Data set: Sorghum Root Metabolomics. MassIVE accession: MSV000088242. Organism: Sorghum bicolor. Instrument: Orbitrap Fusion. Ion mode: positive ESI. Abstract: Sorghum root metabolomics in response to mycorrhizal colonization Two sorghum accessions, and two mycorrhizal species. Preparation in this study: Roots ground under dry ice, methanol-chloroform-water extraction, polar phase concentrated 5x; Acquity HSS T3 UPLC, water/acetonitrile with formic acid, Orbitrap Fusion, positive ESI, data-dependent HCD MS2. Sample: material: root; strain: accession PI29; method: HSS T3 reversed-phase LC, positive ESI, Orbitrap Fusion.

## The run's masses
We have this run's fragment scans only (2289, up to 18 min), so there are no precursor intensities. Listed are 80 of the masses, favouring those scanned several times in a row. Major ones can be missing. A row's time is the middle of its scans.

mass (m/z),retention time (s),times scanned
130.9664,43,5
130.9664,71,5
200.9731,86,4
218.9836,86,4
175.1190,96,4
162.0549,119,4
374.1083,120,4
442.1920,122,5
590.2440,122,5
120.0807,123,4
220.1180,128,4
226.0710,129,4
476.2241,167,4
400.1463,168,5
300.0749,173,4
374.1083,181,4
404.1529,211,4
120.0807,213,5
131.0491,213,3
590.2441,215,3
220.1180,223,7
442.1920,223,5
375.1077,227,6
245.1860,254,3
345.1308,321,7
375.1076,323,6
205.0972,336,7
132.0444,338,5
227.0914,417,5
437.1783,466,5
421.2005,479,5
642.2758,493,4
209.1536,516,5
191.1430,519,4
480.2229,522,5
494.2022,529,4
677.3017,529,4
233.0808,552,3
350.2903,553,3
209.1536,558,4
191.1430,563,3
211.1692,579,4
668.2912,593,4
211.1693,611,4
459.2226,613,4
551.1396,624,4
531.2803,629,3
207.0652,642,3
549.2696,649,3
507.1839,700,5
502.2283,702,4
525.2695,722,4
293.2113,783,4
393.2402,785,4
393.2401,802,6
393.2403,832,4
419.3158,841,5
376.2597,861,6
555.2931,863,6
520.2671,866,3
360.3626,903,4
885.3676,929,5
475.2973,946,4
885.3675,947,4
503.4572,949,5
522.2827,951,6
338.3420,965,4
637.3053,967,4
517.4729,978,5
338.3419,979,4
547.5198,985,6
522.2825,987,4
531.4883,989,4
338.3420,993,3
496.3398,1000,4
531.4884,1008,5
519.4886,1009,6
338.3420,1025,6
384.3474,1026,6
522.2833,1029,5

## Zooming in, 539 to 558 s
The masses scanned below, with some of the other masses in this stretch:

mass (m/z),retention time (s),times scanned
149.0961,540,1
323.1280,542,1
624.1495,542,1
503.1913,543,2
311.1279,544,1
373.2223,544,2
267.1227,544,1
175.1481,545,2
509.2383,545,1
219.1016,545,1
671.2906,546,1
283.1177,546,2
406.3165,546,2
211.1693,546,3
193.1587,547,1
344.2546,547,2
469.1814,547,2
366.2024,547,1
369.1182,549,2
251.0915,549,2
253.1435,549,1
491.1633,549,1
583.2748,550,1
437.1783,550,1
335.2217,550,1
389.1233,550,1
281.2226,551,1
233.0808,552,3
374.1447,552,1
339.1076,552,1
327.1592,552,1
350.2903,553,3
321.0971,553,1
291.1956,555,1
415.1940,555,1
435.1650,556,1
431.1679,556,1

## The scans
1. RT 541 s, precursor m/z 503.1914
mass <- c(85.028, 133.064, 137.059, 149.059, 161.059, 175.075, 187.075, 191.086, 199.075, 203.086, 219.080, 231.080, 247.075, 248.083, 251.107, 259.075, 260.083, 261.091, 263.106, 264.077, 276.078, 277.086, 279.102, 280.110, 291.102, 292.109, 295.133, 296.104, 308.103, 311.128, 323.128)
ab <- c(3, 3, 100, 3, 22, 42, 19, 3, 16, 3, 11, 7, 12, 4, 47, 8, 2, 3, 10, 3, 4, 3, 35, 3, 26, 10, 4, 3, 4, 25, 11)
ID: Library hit: Dehydrodiconiferyl alcohol 4-O-beta-D-glucopyranoside; C26H32O11; [M+H-H2O]+; O(C)c1cc(C=CCO)cc2c1OC(c1ccc(OC3OC(CO)C(O)C(O)C3O)c(OC)c1)C2CO. A positional isomer or stereoisomer could give the same spectrum. Compound class: Phenylpropanoids and polyketides > 2-arylbenzofuran flavonoids.
Fragment ions:
  m/z 323.128 C20H19O4+
  m/z 292.109 C19H16O3+•
  m/z 291.102 C19H15O3+
  m/z 279.102 C18H15O3+
  m/z 277.086 C18H13O3+
  m/z 263.106 C18H15O2+
  m/z 259.075 C18H11O2+
  m/z 251.107 C17H15O2+
  m/z 247.075 C17H11O2+
  m/z 231.080 C17H11O+
  m/z 219.080 C16H11O+
  m/z 203.086 C16H11+
  m/z 199.075 C13H11O2+
  m/z 191.086 C15H11+
  m/z 187.075 C12H11O2+
  m/z 175.075 C11H11O2+
  m/z 161.059 C10H9O2+
  m/z 137.059 C8H9O2+
  m/z 133.064 C9H9O+
  m/z 85.028 C4H5O2+

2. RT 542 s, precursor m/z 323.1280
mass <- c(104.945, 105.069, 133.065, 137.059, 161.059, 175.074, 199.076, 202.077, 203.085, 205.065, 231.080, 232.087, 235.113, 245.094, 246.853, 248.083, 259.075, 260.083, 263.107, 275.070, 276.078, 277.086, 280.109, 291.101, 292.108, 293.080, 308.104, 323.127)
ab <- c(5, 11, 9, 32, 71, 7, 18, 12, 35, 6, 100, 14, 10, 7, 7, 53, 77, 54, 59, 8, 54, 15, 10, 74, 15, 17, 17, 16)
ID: Ion formula C20H19O4+; adduct and structure open.
Fragment ions:
  m/z 323.127 precursor
  m/z 308.104 C19H16O4+•
  m/z 293.080 C18H13O4+ loss of C2H6
  m/z 292.108 C19H16O3+•
  m/z 291.101 C19H15O3+ loss of CH4O
  m/z 275.070 C18H11O3+
  m/z 263.107 C18H15O2+ loss of C2H4O2
  m/z 260.083 C18H12O2+•
  m/z 259.075 C18H11O2+
  m/z 248.083 C17H12O2+•
  m/z 232.087 C17H12O+•
  m/z 231.080 C17H11O+ loss of C3H8O3
  m/z 205.065 C15H9O+
  m/z 203.085 C16H11+
  m/z 202.077 C16H10+•
  m/z 199.076 C13H11O2+
  m/z 175.074 C11H11O2+
  m/z 161.059 C10H9O2+
  m/z 137.059 C8H9O2+
  m/z 133.065 C9H9O+
  m/z 105.069 C8H9+

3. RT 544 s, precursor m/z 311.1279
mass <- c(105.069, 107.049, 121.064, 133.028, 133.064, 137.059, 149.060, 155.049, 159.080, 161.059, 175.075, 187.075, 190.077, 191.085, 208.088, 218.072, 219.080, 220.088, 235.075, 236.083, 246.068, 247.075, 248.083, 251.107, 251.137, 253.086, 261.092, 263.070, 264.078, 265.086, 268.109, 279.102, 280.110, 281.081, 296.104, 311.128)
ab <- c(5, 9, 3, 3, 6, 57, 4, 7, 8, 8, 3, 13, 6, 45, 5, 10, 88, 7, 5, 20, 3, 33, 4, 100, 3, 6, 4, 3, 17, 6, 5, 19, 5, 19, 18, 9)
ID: Ion formula C19H19O4+; adduct and structure open.
Fragment ions:
  m/z 311.128 precursor
  m/z 296.104 C18H16O4+•
  m/z 264.078 C17H12O3+•
  m/z 251.107 C17H15O2+ loss of C2H4O2
  m/z 247.075 C17H11O2+
  m/z 236.083 C16H12O2+•
  m/z 235.075 C16H11O2+ loss of C3H8O2
  m/z 219.080 C16H11O+ loss of C3H8O3
  m/z 191.085 C15H11+
  m/z 187.075 C12H11O2+
  m/z 161.059 C10H9O2+
  m/z 159.080 C11H11O+
  m/z 155.049 C11H7O+
  m/z 149.060 C9H9O2+
  m/z 137.059 C8H9O2+
  m/z 133.064 C9H9O+
  m/z 107.049 C7H7O+
  m/z 105.069 C8H9+

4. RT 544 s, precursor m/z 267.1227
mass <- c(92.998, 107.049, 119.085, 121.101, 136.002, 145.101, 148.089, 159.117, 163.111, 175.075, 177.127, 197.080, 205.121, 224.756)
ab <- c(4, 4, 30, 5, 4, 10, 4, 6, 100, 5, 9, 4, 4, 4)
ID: Best ion formula, uncertain: C14H19O5+.
Fragment ions:
  m/z 177.127 C12H17O+ loss of C2H2O4
  m/z 175.075 C11H11O2+ loss of C3H8O3
  m/z 163.111 C11H15O+
  m/z 159.117 C12H15+
  m/z 145.101 C11H13+
  m/z 121.101 C9H13+
  m/z 119.085 C9H11+

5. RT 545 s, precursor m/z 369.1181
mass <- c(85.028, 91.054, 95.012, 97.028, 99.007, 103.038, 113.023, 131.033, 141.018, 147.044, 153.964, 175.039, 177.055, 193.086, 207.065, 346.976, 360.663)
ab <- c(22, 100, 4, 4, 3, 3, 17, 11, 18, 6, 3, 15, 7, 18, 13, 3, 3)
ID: Ion formula C17H21O9+; adduct and structure open.
Fragment ions:
  m/z 207.065 C11H11O4+
  m/z 193.086 C11H13O3+
  m/z 177.055 C10H9O3+
  m/z 175.039 C10H7O3+
  m/z 147.044 C9H7O2+
  m/z 141.018 C6H5O4+
  m/z 131.033 C5H7O4+
  m/z 113.023 C5H5O3+
  m/z 91.054 C7H7+
  m/z 85.028 C4H5O2+

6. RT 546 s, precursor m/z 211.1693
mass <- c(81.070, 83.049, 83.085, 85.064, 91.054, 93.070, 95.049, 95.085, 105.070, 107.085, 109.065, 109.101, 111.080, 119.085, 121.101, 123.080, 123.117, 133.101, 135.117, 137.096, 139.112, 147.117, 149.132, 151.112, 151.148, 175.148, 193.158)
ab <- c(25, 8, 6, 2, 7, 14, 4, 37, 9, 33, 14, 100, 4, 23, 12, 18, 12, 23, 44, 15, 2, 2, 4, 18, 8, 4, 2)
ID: Ion formula C13H23O2+; adduct and structure open.
Fragment ions:
  m/z 175.148 C13H19+ loss of 2 H2O
  m/z 151.148 C11H19+ loss of C2H4O2
  m/z 151.112 C10H15O+ loss of C3H8O
  m/z 137.096 C9H13O+ loss of C4H10O
  m/z 135.117 C10H15+ loss of C3H8O2
  m/z 133.101 C10H13+
  m/z 123.117 C9H15+ loss of C4H8O2
  m/z 123.080 C8H11O+ loss of C5H12O
  m/z 121.101 C9H13+ loss of C4H10O2
  m/z 109.101 C8H13+
  m/z 109.065 C7H9O+
  m/z 107.085 C8H11+
  m/z 105.070 C8H9+
  m/z 95.085 C7H11+
  m/z 95.049 C6H7O+
  m/z 93.070 C7H9+
  m/z 91.054 C7H7+
  m/z 83.085 C6H11+
  m/z 83.049 C5H7O+
  m/z 81.070 C6H9+

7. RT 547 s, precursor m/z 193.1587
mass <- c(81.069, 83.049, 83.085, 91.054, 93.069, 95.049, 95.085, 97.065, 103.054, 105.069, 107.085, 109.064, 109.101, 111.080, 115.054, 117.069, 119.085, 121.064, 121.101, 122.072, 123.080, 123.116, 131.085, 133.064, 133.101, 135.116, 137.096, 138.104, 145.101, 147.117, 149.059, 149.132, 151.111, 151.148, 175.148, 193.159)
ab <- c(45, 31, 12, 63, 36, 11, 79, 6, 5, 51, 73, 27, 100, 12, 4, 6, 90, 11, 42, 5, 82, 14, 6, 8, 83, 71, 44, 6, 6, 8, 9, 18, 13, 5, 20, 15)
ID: Ion formula C13H21O+; adduct and structure open.
Fragment ions:
  m/z 193.159 precursor
  m/z 175.148 C13H19+ loss of H2O
  m/z 151.148 C11H19+ loss of C2H2O
  m/z 151.111 C10H15O+ loss of C3H6
  m/z 149.132 C11H17+ loss of C2H4O
  m/z 147.117 C11H15+ loss of C2H6O
  m/z 145.101 C11H13+
  m/z 137.096 C9H13O+ loss of C4H8
  m/z 135.116 C10H15+ loss of C3H6O
  m/z 133.101 C10H13+ loss of C3H8O
  m/z 131.085 C10H11+
  m/z 123.116 C9H15+ loss of C4H6O
  m/z 123.080 C8H11O+ loss of C5H10
  m/z 121.101 C9H13+ loss of C4H8O
  m/z 121.064 C8H9O+ loss of C5H12
  m/z 119.085 C9H11+ loss of C4H10O
  m/z 111.080 C7H11O+ loss of C6H10
  m/z 109.101 C8H13+ loss of C5H8O
  m/z 109.064 C7H9O+ loss of C6H12
  m/z 107.085 C8H11+ loss of C5H10O
  m/z 105.069 C8H9+ loss of C5H12O
  m/z 103.054 C8H7+
  m/z 97.065 C6H9O+ loss of C7H12
  m/z 95.085 C7H11+ loss of C6H10O
  m/z 95.049 C6H7O+ loss of C7H14
  m/z 93.069 C7H9+
  m/z 91.054 C7H7+
  m/z 83.085 C6H11+
  m/z 83.049 C5H7O+
  m/z 81.069 C6H9+

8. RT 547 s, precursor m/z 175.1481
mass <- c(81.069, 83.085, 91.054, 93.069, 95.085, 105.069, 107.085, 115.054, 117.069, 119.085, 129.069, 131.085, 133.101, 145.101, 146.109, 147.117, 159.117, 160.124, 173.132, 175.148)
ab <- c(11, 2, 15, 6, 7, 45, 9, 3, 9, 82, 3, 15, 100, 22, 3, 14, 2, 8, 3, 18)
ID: Ion formula C13H19+; adduct and structure open.
Fragment ions:
  m/z 175.148 precursor
  m/z 147.117 C11H15+ loss of C2H4
  m/z 145.101 C11H13+ loss of C2H6
  m/z 133.101 C10H13+ loss of C3H6
  m/z 131.085 C10H11+ loss of C3H8
  m/z 119.085 C9H11+ loss of C4H8
  m/z 117.069 C9H9+ loss of C4H10
  m/z 107.085 C8H11+ loss of C5H8
  m/z 105.069 C8H9+ loss of C5H10
  m/z 95.085 C7H11+ loss of C6H8
  m/z 93.069 C7H9+ loss of C6H10
  m/z 91.054 C7H7+ loss of C6H12
  m/z 81.069 C6H9+ loss of C7H10

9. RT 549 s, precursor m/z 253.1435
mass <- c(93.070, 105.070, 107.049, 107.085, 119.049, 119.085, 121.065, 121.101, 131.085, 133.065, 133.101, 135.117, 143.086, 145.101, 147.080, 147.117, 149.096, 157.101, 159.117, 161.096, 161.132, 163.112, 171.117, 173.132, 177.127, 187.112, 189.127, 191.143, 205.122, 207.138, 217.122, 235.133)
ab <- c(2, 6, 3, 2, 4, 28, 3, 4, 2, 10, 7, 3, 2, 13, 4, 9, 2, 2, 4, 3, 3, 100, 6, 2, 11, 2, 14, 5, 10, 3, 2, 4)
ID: Ion C14H21O4+, likely [M+H]+ of C14H20O4; structure open.
Fragment ions:
  m/z 235.133 C14H19O3+ loss of H2O
  m/z 205.122 C13H17O2+ loss of CH4O2
  m/z 191.143 C13H19O+ loss of CH2O3
  m/z 189.127 C13H17O+ loss of CH2O2 + H2O
  m/z 177.127 C12H17O+ loss of C2H4O3
  m/z 171.117 C13H15+
  m/z 163.112 C11H15O+ loss of C3H6O3
  m/z 159.117 C12H15+ loss of C2H6O4
  m/z 147.117 C11H15+
  m/z 145.101 C11H13+
  m/z 133.101 C10H13+
  m/z 133.065 C9H9O+
  m/z 119.085 C9H11+
  m/z 105.070 C8H9+

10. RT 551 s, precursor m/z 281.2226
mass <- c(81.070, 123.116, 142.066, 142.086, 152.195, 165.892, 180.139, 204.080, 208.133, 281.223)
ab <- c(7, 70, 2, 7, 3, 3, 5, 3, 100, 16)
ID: Ion C16H29N2O2+, likely [M+H]+ of C16H28N2O2; structure open.
Possible structures for C16H28N2O2 [M+H]+ (probability):
  23% CC(C)C1CC(=O)N(C2CC(C)(C)NC(C)(C)C2)C1=O
  8% CCCC1CC(=O)N(C2CC(C)(C)NC(C)(C)C2)C1=O
  69% other
Fragment ions:
  m/z 281.223 precursor
  m/z 208.133 C12H18NO2+ loss of C4H11N
  m/z 180.139 C11H18NO+
  m/z 142.086 C7H12NO2+
  m/z 123.116 C9H15+
  m/z 81.070 C6H9+

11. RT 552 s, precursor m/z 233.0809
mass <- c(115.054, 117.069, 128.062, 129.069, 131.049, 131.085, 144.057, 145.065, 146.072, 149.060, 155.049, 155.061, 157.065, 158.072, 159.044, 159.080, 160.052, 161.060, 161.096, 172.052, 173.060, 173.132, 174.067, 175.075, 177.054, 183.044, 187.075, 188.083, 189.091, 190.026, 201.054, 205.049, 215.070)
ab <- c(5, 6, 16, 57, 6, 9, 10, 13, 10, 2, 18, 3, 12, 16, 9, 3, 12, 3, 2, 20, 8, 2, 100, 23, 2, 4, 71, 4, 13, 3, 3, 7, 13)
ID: Ion C13H13O4+, likely [M+H]+ of C13H12O4; structure open.
Fragment ions:
  m/z 215.070 C13H11O3+ loss of H2O
  m/z 205.049 C11H9O4+ loss of C2H4
  m/z 189.091 C12H13O2+ loss of CO2
  m/z 187.075 C12H11O2+ loss of CH2O2
  m/z 183.044 C12H7O2+
  m/z 175.075 C11H11O2+ loss of C2H2O2
  m/z 174.067 C11H10O2+•
  m/z 173.060 C11H9O2+ loss of C2H4O2
  m/z 172.052 C11H8O2+•
  m/z 160.052 C10H8O2+•
  m/z 159.044 C10H7O2+ loss of C3H6O2
  m/z 158.072 C11H10O+•
  m/z 157.065 C11H9O+ loss of C2H4O3
  m/z 155.049 C11H7O+ loss of C2H6O3
  m/z 146.072 C10H10O+•
  m/z 145.065 C10H9O+ loss of C3H4O3
  m/z 131.085 C10H11+
  m/z 131.049 C9H7O+
  m/z 129.069 C10H9+
  m/z 128.062 C10H8+•
  m/z 117.069 C9H9+
  m/z 115.054 C9H7+

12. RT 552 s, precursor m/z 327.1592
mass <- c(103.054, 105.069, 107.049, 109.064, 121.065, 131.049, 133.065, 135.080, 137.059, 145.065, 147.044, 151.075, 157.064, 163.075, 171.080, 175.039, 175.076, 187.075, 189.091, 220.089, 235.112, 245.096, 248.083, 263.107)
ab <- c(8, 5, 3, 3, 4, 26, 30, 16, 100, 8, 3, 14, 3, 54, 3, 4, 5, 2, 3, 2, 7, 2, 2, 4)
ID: Ion formula C20H23O4+; adduct and structure open.
Fragment ions:
  m/z 235.112 C17H15O+ loss of C3H8O3
  m/z 175.076 C11H11O2+
  m/z 175.039 C10H7O3+
  m/z 163.075 C10H11O2+
  m/z 151.075 C9H11O2+
  m/z 145.065 C10H9O+
  m/z 137.059 C8H9O2+
  m/z 135.080 C9H11O+
  m/z 133.065 C9H9O+
  m/z 131.049 C9H7O+
  m/z 121.065 C8H9O+
  m/z 105.069 C8H9+
  m/z 103.054 C8H7+

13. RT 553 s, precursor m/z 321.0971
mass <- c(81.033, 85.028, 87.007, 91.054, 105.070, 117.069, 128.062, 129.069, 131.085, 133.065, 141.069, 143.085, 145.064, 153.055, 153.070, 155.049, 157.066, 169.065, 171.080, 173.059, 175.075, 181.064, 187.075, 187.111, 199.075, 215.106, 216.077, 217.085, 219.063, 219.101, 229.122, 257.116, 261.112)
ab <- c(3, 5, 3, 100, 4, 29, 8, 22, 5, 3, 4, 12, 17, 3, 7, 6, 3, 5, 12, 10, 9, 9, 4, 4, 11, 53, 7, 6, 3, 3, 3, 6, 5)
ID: Best ion formula, uncertain: C16H17O7+.
Fragment ions:
  m/z 217.085 C13H13O3+
  m/z 215.106 C14H15O2+
  m/z 199.075 C13H11O2+
  m/z 181.064 C13H9O+
  m/z 175.075 C11H11O2+
  m/z 173.059 C11H9O2+
  m/z 171.080 C12H11O+
  m/z 169.065 C12H9O+
  m/z 155.049 C11H7O+
  m/z 153.070 C12H9+
  m/z 145.064 C10H9O+
  m/z 143.085 C11H11+
  m/z 141.069 C11H9+
  m/z 131.085 C10H11+
  m/z 129.069 C10H9+
  m/z 117.069 C9H9+
  m/z 91.054 C7H7+
  m/z 85.028 C4H5O2+

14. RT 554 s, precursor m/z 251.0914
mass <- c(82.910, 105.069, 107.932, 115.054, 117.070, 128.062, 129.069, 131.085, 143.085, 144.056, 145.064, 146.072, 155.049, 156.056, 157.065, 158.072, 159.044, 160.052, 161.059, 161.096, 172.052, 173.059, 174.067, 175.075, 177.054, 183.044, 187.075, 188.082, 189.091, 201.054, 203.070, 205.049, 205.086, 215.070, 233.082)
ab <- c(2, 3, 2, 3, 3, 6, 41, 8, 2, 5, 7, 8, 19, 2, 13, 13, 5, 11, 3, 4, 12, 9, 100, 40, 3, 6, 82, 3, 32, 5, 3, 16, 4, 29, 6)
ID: Ion C13H15O5+, likely [M+H]+ of C13H14O5; structure open.
Fragment ions:
  m/z 215.070 C13H11O3+ loss of 2 H2O
  m/z 205.049 C11H9O4+ loss of C2H6O
  m/z 201.054 C12H9O3+
  m/z 189.091 C12H13O2+ loss of CH2O3
  m/z 187.075 C12H11O2+ loss of CH2O2 + H2O
  m/z 183.044 C12H7O2+
  m/z 175.075 C11H11O2+ loss of C2H4O3
  m/z 174.067 C11H10O2+•
  m/z 173.059 C11H9O2+ loss of C2H6O3
  m/z 172.052 C11H8O2+•
  m/z 160.052 C10H8O2+•
  m/z 159.044 C10H7O2+ loss of C3H8O3
  m/z 158.072 C11H10O+•
  m/z 157.065 C11H9O+ loss of C2H6O4
  m/z 155.049 C11H7O+
  m/z 145.064 C10H9O+
  m/z 131.085 C10H11+
  m/z 129.069 C10H9+

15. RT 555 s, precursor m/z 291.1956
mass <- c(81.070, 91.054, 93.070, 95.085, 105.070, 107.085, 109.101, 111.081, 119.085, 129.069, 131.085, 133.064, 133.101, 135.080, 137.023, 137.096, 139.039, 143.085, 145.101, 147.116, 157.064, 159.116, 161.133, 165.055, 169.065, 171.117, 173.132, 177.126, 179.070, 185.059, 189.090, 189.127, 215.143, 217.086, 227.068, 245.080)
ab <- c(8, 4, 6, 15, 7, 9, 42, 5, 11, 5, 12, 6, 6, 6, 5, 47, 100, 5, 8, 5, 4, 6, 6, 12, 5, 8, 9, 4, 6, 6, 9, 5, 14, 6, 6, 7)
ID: Ion formula C18H27O3+; adduct and structure open.
Fragment ions:
  m/z 215.143 C15H19O+ loss of C3H8O2
  m/z 189.127 C13H17O+
  m/z 189.090 C12H13O2+
  m/z 179.070 C10H11O3+
  m/z 177.126 C12H17O+
  m/z 173.132 C13H17+
  m/z 171.117 C13H15+
  m/z 165.055 C9H9O3+
  m/z 161.133 C12H17+
  m/z 159.116 C12H15+
  m/z 157.064 C11H9O+
  m/z 147.116 C11H15+
  m/z 145.101 C11H13+
  m/z 143.085 C11H11+
  m/z 139.039 C7H7O3+
  m/z 137.096 C9H13O+
  m/z 137.023 C7H5O3+
  m/z 135.080 C9H11O+
  m/z 133.101 C10H13+
  m/z 133.064 C9H9O+
  m/z 131.085 C10H11+
  m/z 129.069 C10H9+
  m/z 119.085 C9H11+
  m/z 111.081 C7H11O+
  m/z 109.101 C8H13+
  m/z 107.085 C8H11+
  m/z 105.070 C8H9+
  m/z 95.085 C7H11+
  m/z 93.070 C7H9+
  m/z 91.054 C7H7+
  m/z 81.070 C6H9+

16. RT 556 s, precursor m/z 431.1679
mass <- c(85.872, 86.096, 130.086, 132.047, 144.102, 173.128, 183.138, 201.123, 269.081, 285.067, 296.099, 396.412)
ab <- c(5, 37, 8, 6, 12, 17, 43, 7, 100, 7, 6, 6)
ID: Small ions: 173.128 C8H17N2O2+, 144.102 C7H14NO2+, 86.096 C5H12N+. Often a marker: 86.096 (leucine or isoleucine immonium); isomers are possible.

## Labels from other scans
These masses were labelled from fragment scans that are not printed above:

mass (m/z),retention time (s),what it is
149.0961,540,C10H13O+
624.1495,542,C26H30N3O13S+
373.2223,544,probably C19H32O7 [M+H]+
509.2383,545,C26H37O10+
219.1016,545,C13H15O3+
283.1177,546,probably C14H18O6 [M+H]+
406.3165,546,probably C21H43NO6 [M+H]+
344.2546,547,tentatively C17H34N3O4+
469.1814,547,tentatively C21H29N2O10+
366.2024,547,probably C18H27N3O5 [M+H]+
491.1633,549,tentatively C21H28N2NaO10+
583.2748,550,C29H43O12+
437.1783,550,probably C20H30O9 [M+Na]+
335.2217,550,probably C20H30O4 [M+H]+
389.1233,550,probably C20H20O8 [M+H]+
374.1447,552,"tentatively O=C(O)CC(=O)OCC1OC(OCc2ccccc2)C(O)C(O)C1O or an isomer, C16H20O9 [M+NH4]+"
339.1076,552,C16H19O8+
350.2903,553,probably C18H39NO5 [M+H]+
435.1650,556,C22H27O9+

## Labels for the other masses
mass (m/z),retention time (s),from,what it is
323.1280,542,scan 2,C20H19O4+
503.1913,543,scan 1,"putatively Dehydrodiconiferyl alcohol 4-O-beta-D-glucopyranoside or an isomer, C26H32O11 [M+H-H2O]+"
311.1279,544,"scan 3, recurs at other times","C19H19O4+ (perhaps background, or a peak's tail)"
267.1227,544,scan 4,tentatively C14H19O5+
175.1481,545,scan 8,C13H19+
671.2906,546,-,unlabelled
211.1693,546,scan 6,C13H23O2+
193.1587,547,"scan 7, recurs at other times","C13H21O+ (perhaps background, or a peak's tail)"
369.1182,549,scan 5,C17H21O9+
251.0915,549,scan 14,probably C13H14O5 [M+H]+
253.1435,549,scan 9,probably C14H20O4 [M+H]+
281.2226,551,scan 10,probably C16H28N2O2 [M+H]+
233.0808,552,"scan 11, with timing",probably [M+H-H2O]+ of the molecule that gives 251.0915 (C13H14O5)
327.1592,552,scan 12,C20H23O4+
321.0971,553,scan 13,tentatively C16H17O7+
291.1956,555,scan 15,C18H27O3+
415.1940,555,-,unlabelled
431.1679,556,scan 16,unlabelled

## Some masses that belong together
- At 549 s, 2 masses probably come from one molecule, C13H14O5: 251.0915 [M+H]+ and 233.0808 [M+H-H2O]+.